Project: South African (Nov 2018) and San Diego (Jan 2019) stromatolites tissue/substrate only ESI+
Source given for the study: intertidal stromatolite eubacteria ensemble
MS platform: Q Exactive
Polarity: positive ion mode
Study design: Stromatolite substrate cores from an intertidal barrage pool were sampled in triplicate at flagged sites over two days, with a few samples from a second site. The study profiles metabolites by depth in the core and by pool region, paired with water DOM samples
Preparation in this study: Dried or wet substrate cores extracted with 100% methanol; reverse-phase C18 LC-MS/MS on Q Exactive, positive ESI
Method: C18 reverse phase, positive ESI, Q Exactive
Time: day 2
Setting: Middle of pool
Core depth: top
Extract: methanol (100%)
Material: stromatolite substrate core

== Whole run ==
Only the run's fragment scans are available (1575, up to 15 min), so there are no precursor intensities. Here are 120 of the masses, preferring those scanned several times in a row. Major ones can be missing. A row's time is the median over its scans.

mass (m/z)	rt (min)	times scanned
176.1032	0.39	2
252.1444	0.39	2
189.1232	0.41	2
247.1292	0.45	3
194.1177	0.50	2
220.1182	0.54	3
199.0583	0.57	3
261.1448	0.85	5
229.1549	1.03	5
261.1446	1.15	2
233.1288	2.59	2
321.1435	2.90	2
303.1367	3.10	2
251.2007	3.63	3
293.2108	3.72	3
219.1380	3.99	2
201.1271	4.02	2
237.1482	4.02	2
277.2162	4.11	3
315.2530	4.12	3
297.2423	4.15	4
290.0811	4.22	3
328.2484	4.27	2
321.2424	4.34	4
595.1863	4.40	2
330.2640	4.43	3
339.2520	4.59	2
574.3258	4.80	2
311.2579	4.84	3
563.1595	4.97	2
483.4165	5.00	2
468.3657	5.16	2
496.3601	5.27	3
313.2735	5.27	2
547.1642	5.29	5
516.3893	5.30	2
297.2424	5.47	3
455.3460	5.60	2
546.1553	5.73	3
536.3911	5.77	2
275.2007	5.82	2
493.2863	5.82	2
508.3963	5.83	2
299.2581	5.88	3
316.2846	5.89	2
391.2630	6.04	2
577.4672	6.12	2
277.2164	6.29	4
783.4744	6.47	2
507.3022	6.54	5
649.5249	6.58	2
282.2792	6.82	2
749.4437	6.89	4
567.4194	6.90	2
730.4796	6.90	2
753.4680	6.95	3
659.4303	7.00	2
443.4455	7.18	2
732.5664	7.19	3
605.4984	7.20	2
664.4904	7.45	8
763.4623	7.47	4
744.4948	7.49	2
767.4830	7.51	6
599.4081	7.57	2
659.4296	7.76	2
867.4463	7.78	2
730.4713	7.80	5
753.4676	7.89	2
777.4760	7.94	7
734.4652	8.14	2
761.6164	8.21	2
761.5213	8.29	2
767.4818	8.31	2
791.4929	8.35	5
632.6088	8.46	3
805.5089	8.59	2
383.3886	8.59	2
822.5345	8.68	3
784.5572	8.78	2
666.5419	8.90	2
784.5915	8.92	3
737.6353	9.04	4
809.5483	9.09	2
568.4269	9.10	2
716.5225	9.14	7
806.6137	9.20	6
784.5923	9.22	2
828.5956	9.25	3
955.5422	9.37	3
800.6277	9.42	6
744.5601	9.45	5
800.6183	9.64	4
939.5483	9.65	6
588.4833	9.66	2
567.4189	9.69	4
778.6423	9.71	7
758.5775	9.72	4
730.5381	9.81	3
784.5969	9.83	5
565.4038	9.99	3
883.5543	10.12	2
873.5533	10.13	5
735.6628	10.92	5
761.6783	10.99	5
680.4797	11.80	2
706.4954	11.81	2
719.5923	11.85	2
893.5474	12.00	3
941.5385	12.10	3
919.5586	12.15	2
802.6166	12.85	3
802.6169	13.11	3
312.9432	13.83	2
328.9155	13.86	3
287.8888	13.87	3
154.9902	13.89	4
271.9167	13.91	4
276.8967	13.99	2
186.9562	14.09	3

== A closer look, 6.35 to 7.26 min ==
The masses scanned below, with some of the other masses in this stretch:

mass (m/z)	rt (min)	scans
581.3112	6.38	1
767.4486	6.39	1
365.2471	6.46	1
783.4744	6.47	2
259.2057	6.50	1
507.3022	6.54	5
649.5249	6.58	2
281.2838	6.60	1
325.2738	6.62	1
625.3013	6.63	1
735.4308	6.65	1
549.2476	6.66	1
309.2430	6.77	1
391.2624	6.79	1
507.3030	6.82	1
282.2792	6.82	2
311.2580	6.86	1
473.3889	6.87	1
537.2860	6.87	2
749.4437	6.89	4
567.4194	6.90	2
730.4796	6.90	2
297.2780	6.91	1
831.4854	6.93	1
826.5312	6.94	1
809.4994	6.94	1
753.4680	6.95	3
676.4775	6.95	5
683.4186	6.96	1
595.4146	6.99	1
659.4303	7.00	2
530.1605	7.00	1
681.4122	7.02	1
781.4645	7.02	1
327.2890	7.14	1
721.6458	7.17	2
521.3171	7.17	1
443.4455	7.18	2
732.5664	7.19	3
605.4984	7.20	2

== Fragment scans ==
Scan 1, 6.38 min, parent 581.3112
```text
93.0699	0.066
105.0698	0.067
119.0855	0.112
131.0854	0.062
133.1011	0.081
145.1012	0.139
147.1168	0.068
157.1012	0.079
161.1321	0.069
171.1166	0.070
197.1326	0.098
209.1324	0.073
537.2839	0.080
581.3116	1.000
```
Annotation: C32H46NaO8+ fits the precursor's mass; [M+Na]+ of C32H46O8. Structure not assigned.
Assigned peaks:
  93.0699 C7H9+
  105.0698 C8H9+
  119.0855 C9H11+
  131.0854 C10H11+
  133.1011 C10H13+
  145.1012 C11H13+
  147.1168 C11H15+
  157.1012 C12H13+
  161.1321 C12H17+
  171.1166 C13H15+
  197.1326 C15H17+
  209.1324 C16H17+
  581.3116 precursor

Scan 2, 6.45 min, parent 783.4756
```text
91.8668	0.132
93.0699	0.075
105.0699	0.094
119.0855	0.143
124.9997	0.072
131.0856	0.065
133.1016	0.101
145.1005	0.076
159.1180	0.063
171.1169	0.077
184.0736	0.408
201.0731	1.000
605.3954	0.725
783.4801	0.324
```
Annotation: Fragments with one fitting formula: 171.1169 C13H15+, 145.1005 C11H13+, 133.1016 C10H13+, 131.0856 C10H11+, 119.0855 C9H11+, 105.0699 C8H9+, 93.0699 C7H9+.

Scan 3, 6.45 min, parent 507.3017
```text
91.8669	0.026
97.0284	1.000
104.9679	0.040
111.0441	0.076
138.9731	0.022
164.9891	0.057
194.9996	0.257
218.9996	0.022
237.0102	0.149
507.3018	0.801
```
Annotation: Ranked ion formulas (unconfirmed): C22H43N4O9+, score 0.11. Fragments with one fitting formula: 111.0441 C6H7O2+, 97.0284 C5H5O2+.

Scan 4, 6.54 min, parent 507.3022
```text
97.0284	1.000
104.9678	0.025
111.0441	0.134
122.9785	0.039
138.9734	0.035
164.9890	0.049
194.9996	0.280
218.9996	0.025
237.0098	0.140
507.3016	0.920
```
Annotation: Fragments with one fitting formula: 111.0441 C6H7O2+, 97.0284 C5H5O2+.

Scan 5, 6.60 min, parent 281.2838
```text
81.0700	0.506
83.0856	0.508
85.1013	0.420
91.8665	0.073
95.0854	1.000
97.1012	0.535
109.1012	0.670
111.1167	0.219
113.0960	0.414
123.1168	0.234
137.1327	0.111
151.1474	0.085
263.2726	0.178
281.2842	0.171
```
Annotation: Composition C19H37O+; not identified further.
Assigned peaks:
  81.0700 C6H9+
  83.0856 C6H11+
  85.1013 C6H13+
  95.0854 C7H11+
  97.1012 C7H13+
  109.1012 C8H13+
  111.1167 C8H15+
  113.0960 C7H13O+
  123.1168 C9H15+
  137.1327 C10H17+
  151.1474 C11H19+
  263.2726 C19H35+
  281.2842 precursor

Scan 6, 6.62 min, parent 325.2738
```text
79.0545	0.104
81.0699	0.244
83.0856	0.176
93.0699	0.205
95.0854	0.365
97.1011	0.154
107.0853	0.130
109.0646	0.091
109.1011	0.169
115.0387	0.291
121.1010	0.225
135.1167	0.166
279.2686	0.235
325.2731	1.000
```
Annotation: Likely formula C20H36O3 ([M+H]+, ion C20H37O3+).
Assigned peaks:
  79.0545 C6H7+
  81.0699 C6H9+
  83.0856 C6H11+
  93.0699 C7H9+
  95.0854 C7H11+
  97.1011 C7H13+
  107.0853 C8H11+
  109.0646 C7H9O+
  109.1011 C8H13+
  115.0387 C5H7O3+
  121.1010 C9H13+
  135.1167 C10H15+
  279.2686 C19H35O+
  325.2731 precursor

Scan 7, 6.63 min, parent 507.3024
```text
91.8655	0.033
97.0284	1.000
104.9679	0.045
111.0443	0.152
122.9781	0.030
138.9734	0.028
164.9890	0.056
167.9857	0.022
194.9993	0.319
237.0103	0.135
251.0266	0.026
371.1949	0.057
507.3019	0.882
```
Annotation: Fragments with one fitting formula: 111.0443 C6H7O2+, 97.0284 C5H5O2+.

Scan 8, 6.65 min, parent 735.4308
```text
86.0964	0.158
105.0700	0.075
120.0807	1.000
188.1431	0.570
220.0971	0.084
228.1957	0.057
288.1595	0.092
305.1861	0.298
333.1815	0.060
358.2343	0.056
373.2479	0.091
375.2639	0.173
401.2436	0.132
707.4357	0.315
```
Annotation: Likely formula C41H58N4O8 ([M+H]+, ion C41H59N4O8+). Class: Peptidomimetics.
Assigned peaks:
  86.0964 C5H12N+
  105.0700 C8H9+
  120.0807 C8H10N+
  188.1431 C13H18N+
  220.0971 C12H14NO3+
  228.1957 C13H26NO2+
  288.1595 C17H22NO3+
  305.1861 C17H25N2O3+
  333.1815 C18H25N2O4+
  358.2343 C17H32N3O5+
  373.2479 C22H33N2O3+
  375.2639 C22H35N2O3+
  401.2436 C23H33N2O4+
  707.4357 C40H59N4O7+

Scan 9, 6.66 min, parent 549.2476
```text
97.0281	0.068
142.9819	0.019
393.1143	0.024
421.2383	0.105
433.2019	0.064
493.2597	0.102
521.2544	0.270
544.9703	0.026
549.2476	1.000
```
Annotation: Ranked ion formulas (unconfirmed): C32H37O8+, score 0.64. Under C32H37O8+: peaks explained: 521.2544 C31H37O7+, 493.2597 C30H37O6+, 433.2019 C27H29O5+, 421.2383 C27H33O4+, 97.0281 C5H5O2+.

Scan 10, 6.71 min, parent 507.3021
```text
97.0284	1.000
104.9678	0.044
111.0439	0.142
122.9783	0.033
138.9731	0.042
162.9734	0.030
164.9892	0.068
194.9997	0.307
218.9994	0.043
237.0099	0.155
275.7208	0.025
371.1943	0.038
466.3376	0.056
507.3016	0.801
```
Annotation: Fragments with one fitting formula: 111.0439 C6H7O2+, 97.0284 C5H5O2+.

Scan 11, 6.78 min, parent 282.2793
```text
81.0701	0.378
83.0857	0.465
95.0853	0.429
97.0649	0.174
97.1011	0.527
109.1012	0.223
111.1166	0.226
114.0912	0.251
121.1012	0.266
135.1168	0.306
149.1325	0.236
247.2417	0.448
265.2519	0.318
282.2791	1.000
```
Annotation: A weak lead: FA 18:1 amide, C18H35NO, [M+H]+.
Assigned peaks:
  81.0701 C6H9+
  83.0857 C6H11+
  95.0853 C7H11+
  97.0649 C6H9O+
  97.1011 C7H13+
  109.1012 C8H13+
  111.1166 C8H15+
  114.0912 C6H12NO+
  121.1012 C9H13+
  135.1168 C10H15+
  149.1325 C11H17+
  247.2417 C18H31+
  265.2519 C18H33O+
  282.2791 precursor

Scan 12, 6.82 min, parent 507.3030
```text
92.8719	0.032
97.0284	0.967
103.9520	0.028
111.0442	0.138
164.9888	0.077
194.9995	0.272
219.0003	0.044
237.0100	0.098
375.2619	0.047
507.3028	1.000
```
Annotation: Ranked ion formulas (unconfirmed): C22H43N4O9+, score 0.21. Fragments with one fitting formula: 111.0442 C6H7O2+, 97.0284 C5H5O2+.

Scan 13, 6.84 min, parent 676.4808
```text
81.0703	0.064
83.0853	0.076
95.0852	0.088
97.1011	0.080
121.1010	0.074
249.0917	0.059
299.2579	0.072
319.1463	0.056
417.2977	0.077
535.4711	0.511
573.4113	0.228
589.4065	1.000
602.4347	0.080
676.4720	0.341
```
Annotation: Fragments with one fitting formula: 121.1010 C9H13+, 97.1011 C7H13+, 95.0852 C7H11+, 83.0853 C6H11+, 81.0703 C6H9+.

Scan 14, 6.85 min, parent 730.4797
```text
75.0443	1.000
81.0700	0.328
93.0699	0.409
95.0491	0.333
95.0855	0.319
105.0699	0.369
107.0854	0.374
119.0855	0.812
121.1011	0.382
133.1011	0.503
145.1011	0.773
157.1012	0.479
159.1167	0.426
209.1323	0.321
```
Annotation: Ranked ion formulas (unconfirmed): C42H69NO7P+, score 0.35. Fragments with one fitting formula: 159.1167 C12H15+, 157.1012 C12H13+, 145.1011 C11H13+, 133.1011 C10H13+, 121.1011 C9H13+, 119.0855 C9H11+, 107.0854 C8H11+, 105.0699 C8H9+, 95.0855 C7H11+, 95.0491 C6H7O+, 93.0699 C7H9+, 81.0700 C6H9+, 75.0443 C3H7O2+.

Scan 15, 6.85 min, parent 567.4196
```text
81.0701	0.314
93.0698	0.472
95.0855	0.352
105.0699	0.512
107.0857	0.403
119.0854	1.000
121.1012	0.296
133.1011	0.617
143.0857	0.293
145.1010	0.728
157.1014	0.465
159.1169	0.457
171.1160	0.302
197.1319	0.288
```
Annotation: Likely formula C40H54O2 ([M+H]+, ion C40H55O2+). Class: Prenol lipids.
Chance of each structure for C40H54O2 [M+H]+:
  11% Diatoxanthin, CC(C#CC1=C(C)CC(O)CC1(C)C)=CC=CC(C)=CC=CC=C(C)C=CC=C(C)C=CC1=C(C)CC(O)CC1(C)C
  89% not listed
Assigned peaks:
  81.0701 C6H9+
  93.0698 C7H9+
  95.0855 C7H11+
  105.0699 C8H9+
  107.0857 C8H11+
  119.0854 C9H11+
  121.1012 C9H13+
  133.1011 C10H13+
  143.0857 C11H11+
  145.1010 C11H13+
  157.1014 C12H13+
  159.1169 C12H15+
  171.1160 C13H15+
  197.1319 C15H17+

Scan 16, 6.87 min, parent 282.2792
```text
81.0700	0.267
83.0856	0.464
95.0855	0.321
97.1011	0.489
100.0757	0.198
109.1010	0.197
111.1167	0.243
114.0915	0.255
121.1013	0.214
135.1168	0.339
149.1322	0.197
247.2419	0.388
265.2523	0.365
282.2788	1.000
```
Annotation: [M+H]+ of FA 18:1 amide, C18H35NO; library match, given at the level the spectrum supports. Compound class: fatty acid amide.
Assigned peaks:
  81.0700 C6H9+
  83.0856 C6H11+
  95.0855 C7H11+
  97.1011 C7H13+
  100.0757 C5H10NO+
  109.1010 C8H13+
  111.1167 C8H15+
  114.0915 C6H12NO+
  121.1013 C9H13+
  135.1168 C10H15+
  149.1322 C11H17+
  247.2419 C18H31+
  265.2523 C18H33O+
  282.2788 precursor

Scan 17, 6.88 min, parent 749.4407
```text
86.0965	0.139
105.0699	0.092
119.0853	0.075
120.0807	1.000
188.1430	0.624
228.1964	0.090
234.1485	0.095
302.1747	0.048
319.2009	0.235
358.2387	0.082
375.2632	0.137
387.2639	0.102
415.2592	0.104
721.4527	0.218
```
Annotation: Fragments with one fitting formula: 120.0807 C8H10N+, 119.0853 C9H11+, 105.0699 C8H9+, 86.0965 C5H12N+. Often a marker: 120.0807 (phenylalanine immonium); isomers are possible.

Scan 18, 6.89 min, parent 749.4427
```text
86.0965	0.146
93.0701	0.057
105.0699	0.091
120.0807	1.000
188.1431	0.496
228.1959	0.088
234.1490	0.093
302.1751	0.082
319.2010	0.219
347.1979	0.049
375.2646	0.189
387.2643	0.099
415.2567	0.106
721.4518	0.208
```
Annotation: Fragments with one fitting formula: 120.0807 C8H10N+, 105.0699 C8H9+, 93.0701 C7H9+, 86.0965 C5H12N+. Often a marker: 120.0807 (phenylalanine immonium); isomers are possible.

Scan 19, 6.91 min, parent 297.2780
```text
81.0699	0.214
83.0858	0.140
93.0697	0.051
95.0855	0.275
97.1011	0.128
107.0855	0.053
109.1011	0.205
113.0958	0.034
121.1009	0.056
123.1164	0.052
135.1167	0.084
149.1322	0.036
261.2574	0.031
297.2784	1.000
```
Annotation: Likely formula C19H36O2 ([M+H]+, ion C19H37O2+). Class: Fatty Acyls.
Assigned peaks:
  81.0699 C6H9+
  83.0858 C6H11+
  93.0697 C7H9+
  95.0855 C7H11+
  97.1011 C7H13+
  107.0855 C8H11+
  109.1011 C8H13+
  113.0958 C7H13O+
  121.1009 C9H13+
  123.1164 C9H15+
  135.1167 C10H15+
  149.1322 C11H17+
  261.2574 C19H33+
  297.2784 precursor

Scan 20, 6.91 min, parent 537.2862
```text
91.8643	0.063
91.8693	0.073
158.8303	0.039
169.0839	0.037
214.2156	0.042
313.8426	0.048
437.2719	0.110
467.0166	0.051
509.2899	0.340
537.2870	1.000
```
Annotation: Tentative composition C33H37N4O3+.
Chance of each structure for C33H36N4O3 [M+H]+:
  9% CCC1c2cc3[nH]c4c(c5nc(cc6[nH]c(cc(n2)C1C)c(C(C)=O)c6C)C(C)C5CCC=O)CC(=O)c4c3C
  4% C=Cc1c(C)c2cc3nc(c(C)c4nc(cc5[nH]c(cc1[nH]2)c(C)c5CC)C(C)=C4)C(CCC(=O)OC=O)C3C
  4% C=Cc1c2[nH]c(c1C)C=C1NC(=C3CC(=O)OC(=O)c4c3[nH]c(c4C)C=c3[nH]c(c(C)c3CC)=C2)C(CC)C1C
  83% not listed
Assigned peaks:
  169.0839 C7H11N3O2+•
  437.2719 C31H35NO+•
  509.2899 C32H37N4O2+
  537.2870 precursor

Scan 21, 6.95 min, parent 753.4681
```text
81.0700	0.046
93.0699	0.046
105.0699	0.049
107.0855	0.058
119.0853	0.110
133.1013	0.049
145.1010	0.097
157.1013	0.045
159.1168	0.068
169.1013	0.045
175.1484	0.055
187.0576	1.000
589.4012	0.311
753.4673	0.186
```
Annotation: Likely formula C46H66O7 ([M+Na]+, ion C46H66NaO7+). Class: Prenol lipids.
Chance of each structure for C46H66O7 [M+Na]+:
  16% Myxoxanthophyll, CC(C=CC=C(C)C=CC=C(C)C=CC(OC1OC(C)C(O)C(O)C1O)C(C)(C)O)=CC=CC=C(C)C=CC=C(C)C=CC1=C(C)CC(O)CC1(C)C
  84% not listed
Assigned peaks:
  81.0700 C6H9+
  93.0699 C7H9+
  105.0699 C8H9+
  107.0855 C8H11+
  119.0853 C9H11+
  133.1013 C10H13+
  145.1010 C11H13+
  157.1013 C12H13+
  159.1168 C12H15+
  169.1013 C13H13+
  175.1484 C13H19+
  187.0576 C6H12NaO5+
  589.4012 C40H54NaO2+
  753.4673 precursor

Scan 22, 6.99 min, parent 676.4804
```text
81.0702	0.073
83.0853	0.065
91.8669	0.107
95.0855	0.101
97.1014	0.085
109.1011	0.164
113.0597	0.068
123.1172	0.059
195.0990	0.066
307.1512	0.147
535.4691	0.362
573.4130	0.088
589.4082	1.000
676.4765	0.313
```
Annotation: Fragments with one fitting formula: 123.1172 C9H15+, 113.0597 C6H9O2+, 109.1011 C8H13+, 97.1014 C7H13+, 95.0855 C7H11+, 83.0853 C6H11+, 81.0702 C6H9+.

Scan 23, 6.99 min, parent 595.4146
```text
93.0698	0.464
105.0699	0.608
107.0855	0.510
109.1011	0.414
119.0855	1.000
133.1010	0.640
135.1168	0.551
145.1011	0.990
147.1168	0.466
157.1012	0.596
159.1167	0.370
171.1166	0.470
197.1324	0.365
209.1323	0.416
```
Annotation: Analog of Astaxanthin (CC(C=CC=C(C)C=CC1C(C)C(=O)C(=O)CC1(C)C)=CC=CC=C(C)C=CC=C(C)C=CC1C(C)C(=O)C(=O)CC1(C)C); mass difference -1.9793, +CH2 -O. That gives C41H54O3 ([M+H]+). The link is tentative.
Assigned peaks:
  93.0698 C7H9+
  105.0699 C8H9+
  107.0855 C8H11+
  109.1011 C8H13+
  119.0855 C9H11+
  133.1010 C10H13+
  135.1168 C10H15+
  145.1011 C11H13+
  147.1168 C11H15+
  157.1012 C12H13+
  159.1167 C12H15+
  171.1166 C13H15+
  197.1324 C15H17+
  209.1323 C16H17+

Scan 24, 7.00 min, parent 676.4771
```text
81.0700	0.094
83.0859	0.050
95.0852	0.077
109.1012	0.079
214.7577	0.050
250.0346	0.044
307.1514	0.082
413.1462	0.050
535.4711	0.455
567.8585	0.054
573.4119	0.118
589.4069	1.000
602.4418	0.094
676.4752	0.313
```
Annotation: Fragments with one fitting formula: 109.1012 C8H13+, 95.0852 C7H11+, 81.0700 C6H9+.

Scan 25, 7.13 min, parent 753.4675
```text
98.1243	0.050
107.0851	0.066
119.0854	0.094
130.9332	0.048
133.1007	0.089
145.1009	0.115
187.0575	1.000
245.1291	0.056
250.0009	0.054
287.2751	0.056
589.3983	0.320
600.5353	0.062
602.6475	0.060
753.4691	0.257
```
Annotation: Tentative composition C46H66NaO7+. This scan alone may not settle the call.
Chance of each structure for C46H66O7 [M+Na]+:
  10% Myxoxanthophyll, CC(C=CC=C(C)C=CC=C(C)C=CC(OC1OC(C)C(O)C(O)C1O)C(C)(C)O)=CC=CC=C(C)C=CC=C(C)C=CC1=C(C)CC(O)CC1(C)C
  90% not listed
Assigned peaks:
  107.0851 C8H11+
  119.0854 C9H11+
  133.1007 C10H13+
  145.1009 C11H13+
  187.0575 C6H12NaO5+
  753.4691 precursor

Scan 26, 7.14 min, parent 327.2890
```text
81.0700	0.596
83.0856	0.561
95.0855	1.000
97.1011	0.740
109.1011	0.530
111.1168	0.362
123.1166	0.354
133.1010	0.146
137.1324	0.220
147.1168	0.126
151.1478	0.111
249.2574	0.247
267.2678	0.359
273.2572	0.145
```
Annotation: Composition C20H39O3+; not identified further.
Assigned peaks:
  81.0700 C6H9+
  83.0856 C6H11+
  95.0855 C7H11+
  97.1011 C7H13+
  109.1011 C8H13+
  111.1168 C8H15+
  123.1166 C9H15+
  133.1010 C10H13+
  137.1324 C10H17+
  147.1168 C11H15+
  151.1478 C11H19+
  249.2574 C18H33+
  267.2678 C18H35O+
  273.2572 C20H33+

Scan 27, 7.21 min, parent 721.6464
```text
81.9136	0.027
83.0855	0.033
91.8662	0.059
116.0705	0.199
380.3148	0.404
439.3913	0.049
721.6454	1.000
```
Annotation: Ranked ion formulas (unconfirmed): C44H85N2O5+, score 0.13. Fragments with one fitting formula: 116.0705 C5H10NO2+, 83.0855 C6H11+.

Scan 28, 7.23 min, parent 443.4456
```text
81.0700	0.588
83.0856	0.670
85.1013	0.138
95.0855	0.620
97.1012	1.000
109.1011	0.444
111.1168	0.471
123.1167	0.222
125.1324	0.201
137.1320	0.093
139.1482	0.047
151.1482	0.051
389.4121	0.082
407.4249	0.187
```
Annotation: Likely formula C28H58O3 ([M+H]+, ion C28H59O3+). Class: Fatty Acyls.
Chance of each structure for C28H58O3 [M+H]+:
  17% octacosane-1,10,28-triol, OCCCCCCCCCCCCCCCCCCC(O)CCCCCCCCCO
  6% octacosane-1,3,27-triol, CC(O)CCCCCCCCCCCCCCCCCCCCCCCC(O)CCO
  77% not listed
Assigned peaks:
  81.0700 C6H9+
  83.0856 C6H11+
  85.1013 C6H13+
  95.0855 C7H11+
  97.1012 C7H13+
  109.1011 C8H13+
  111.1168 C8H15+
  123.1167 C9H15+
  125.1324 C9H17+
  137.1320 C10H17+
  139.1482 C10H19+
  151.1482 C11H19+
  407.4249 C28H55O+

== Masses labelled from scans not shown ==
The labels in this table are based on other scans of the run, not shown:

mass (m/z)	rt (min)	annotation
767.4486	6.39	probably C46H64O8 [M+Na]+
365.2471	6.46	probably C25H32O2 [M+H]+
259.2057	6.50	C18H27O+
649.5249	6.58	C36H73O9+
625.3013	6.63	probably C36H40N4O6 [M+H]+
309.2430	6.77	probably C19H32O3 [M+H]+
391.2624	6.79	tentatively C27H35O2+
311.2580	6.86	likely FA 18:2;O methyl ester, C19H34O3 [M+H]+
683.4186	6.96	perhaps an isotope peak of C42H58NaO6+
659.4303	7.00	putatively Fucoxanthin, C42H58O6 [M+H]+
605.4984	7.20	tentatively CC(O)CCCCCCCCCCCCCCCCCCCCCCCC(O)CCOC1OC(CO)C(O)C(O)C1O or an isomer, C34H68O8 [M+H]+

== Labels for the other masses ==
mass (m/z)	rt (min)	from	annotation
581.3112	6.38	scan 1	probably C32H46O8 [M+Na]+
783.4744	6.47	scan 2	not assigned
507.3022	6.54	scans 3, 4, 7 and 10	not assigned
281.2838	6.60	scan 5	C19H37O+
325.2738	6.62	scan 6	probably C20H36O3 [M+H]+
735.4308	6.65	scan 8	probably C41H58N4O8 [M+H]+
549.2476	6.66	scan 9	not assigned
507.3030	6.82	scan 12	not assigned
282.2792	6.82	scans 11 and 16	putatively FA 18:1 amide, C18H35NO [M+H]+, usually a lab contaminant
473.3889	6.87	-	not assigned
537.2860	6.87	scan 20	tentatively C33H37N4O3+
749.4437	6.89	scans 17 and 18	not assigned
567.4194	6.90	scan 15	probably C40H54O2 [M+H]+
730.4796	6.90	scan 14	not assigned
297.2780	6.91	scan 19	probably C19H36O2 [M+H]+
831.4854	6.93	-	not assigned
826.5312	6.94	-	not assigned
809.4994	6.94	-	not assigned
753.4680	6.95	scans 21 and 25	probably C46H66O7 [M+Na]+
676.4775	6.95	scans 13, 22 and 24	not assigned
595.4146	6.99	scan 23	probably C41H54O3 [M+H]+
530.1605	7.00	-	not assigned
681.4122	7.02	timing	probably [M+Na]+ of the molecule that gives 659.4303 (putatively Fucoxanthin)
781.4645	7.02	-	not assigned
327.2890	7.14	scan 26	C20H39O3+
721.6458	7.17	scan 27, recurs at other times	not assigned (perhaps background, or a peak's tail)
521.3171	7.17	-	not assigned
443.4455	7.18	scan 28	probably C28H58O3 [M+H]+
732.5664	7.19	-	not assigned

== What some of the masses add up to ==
- At 7.00 min, 2 masses probably come from one molecule, putatively Fucoxanthin (C42H58O6): 659.4303 [M+H]+ and 681.4122 [M+Na]+.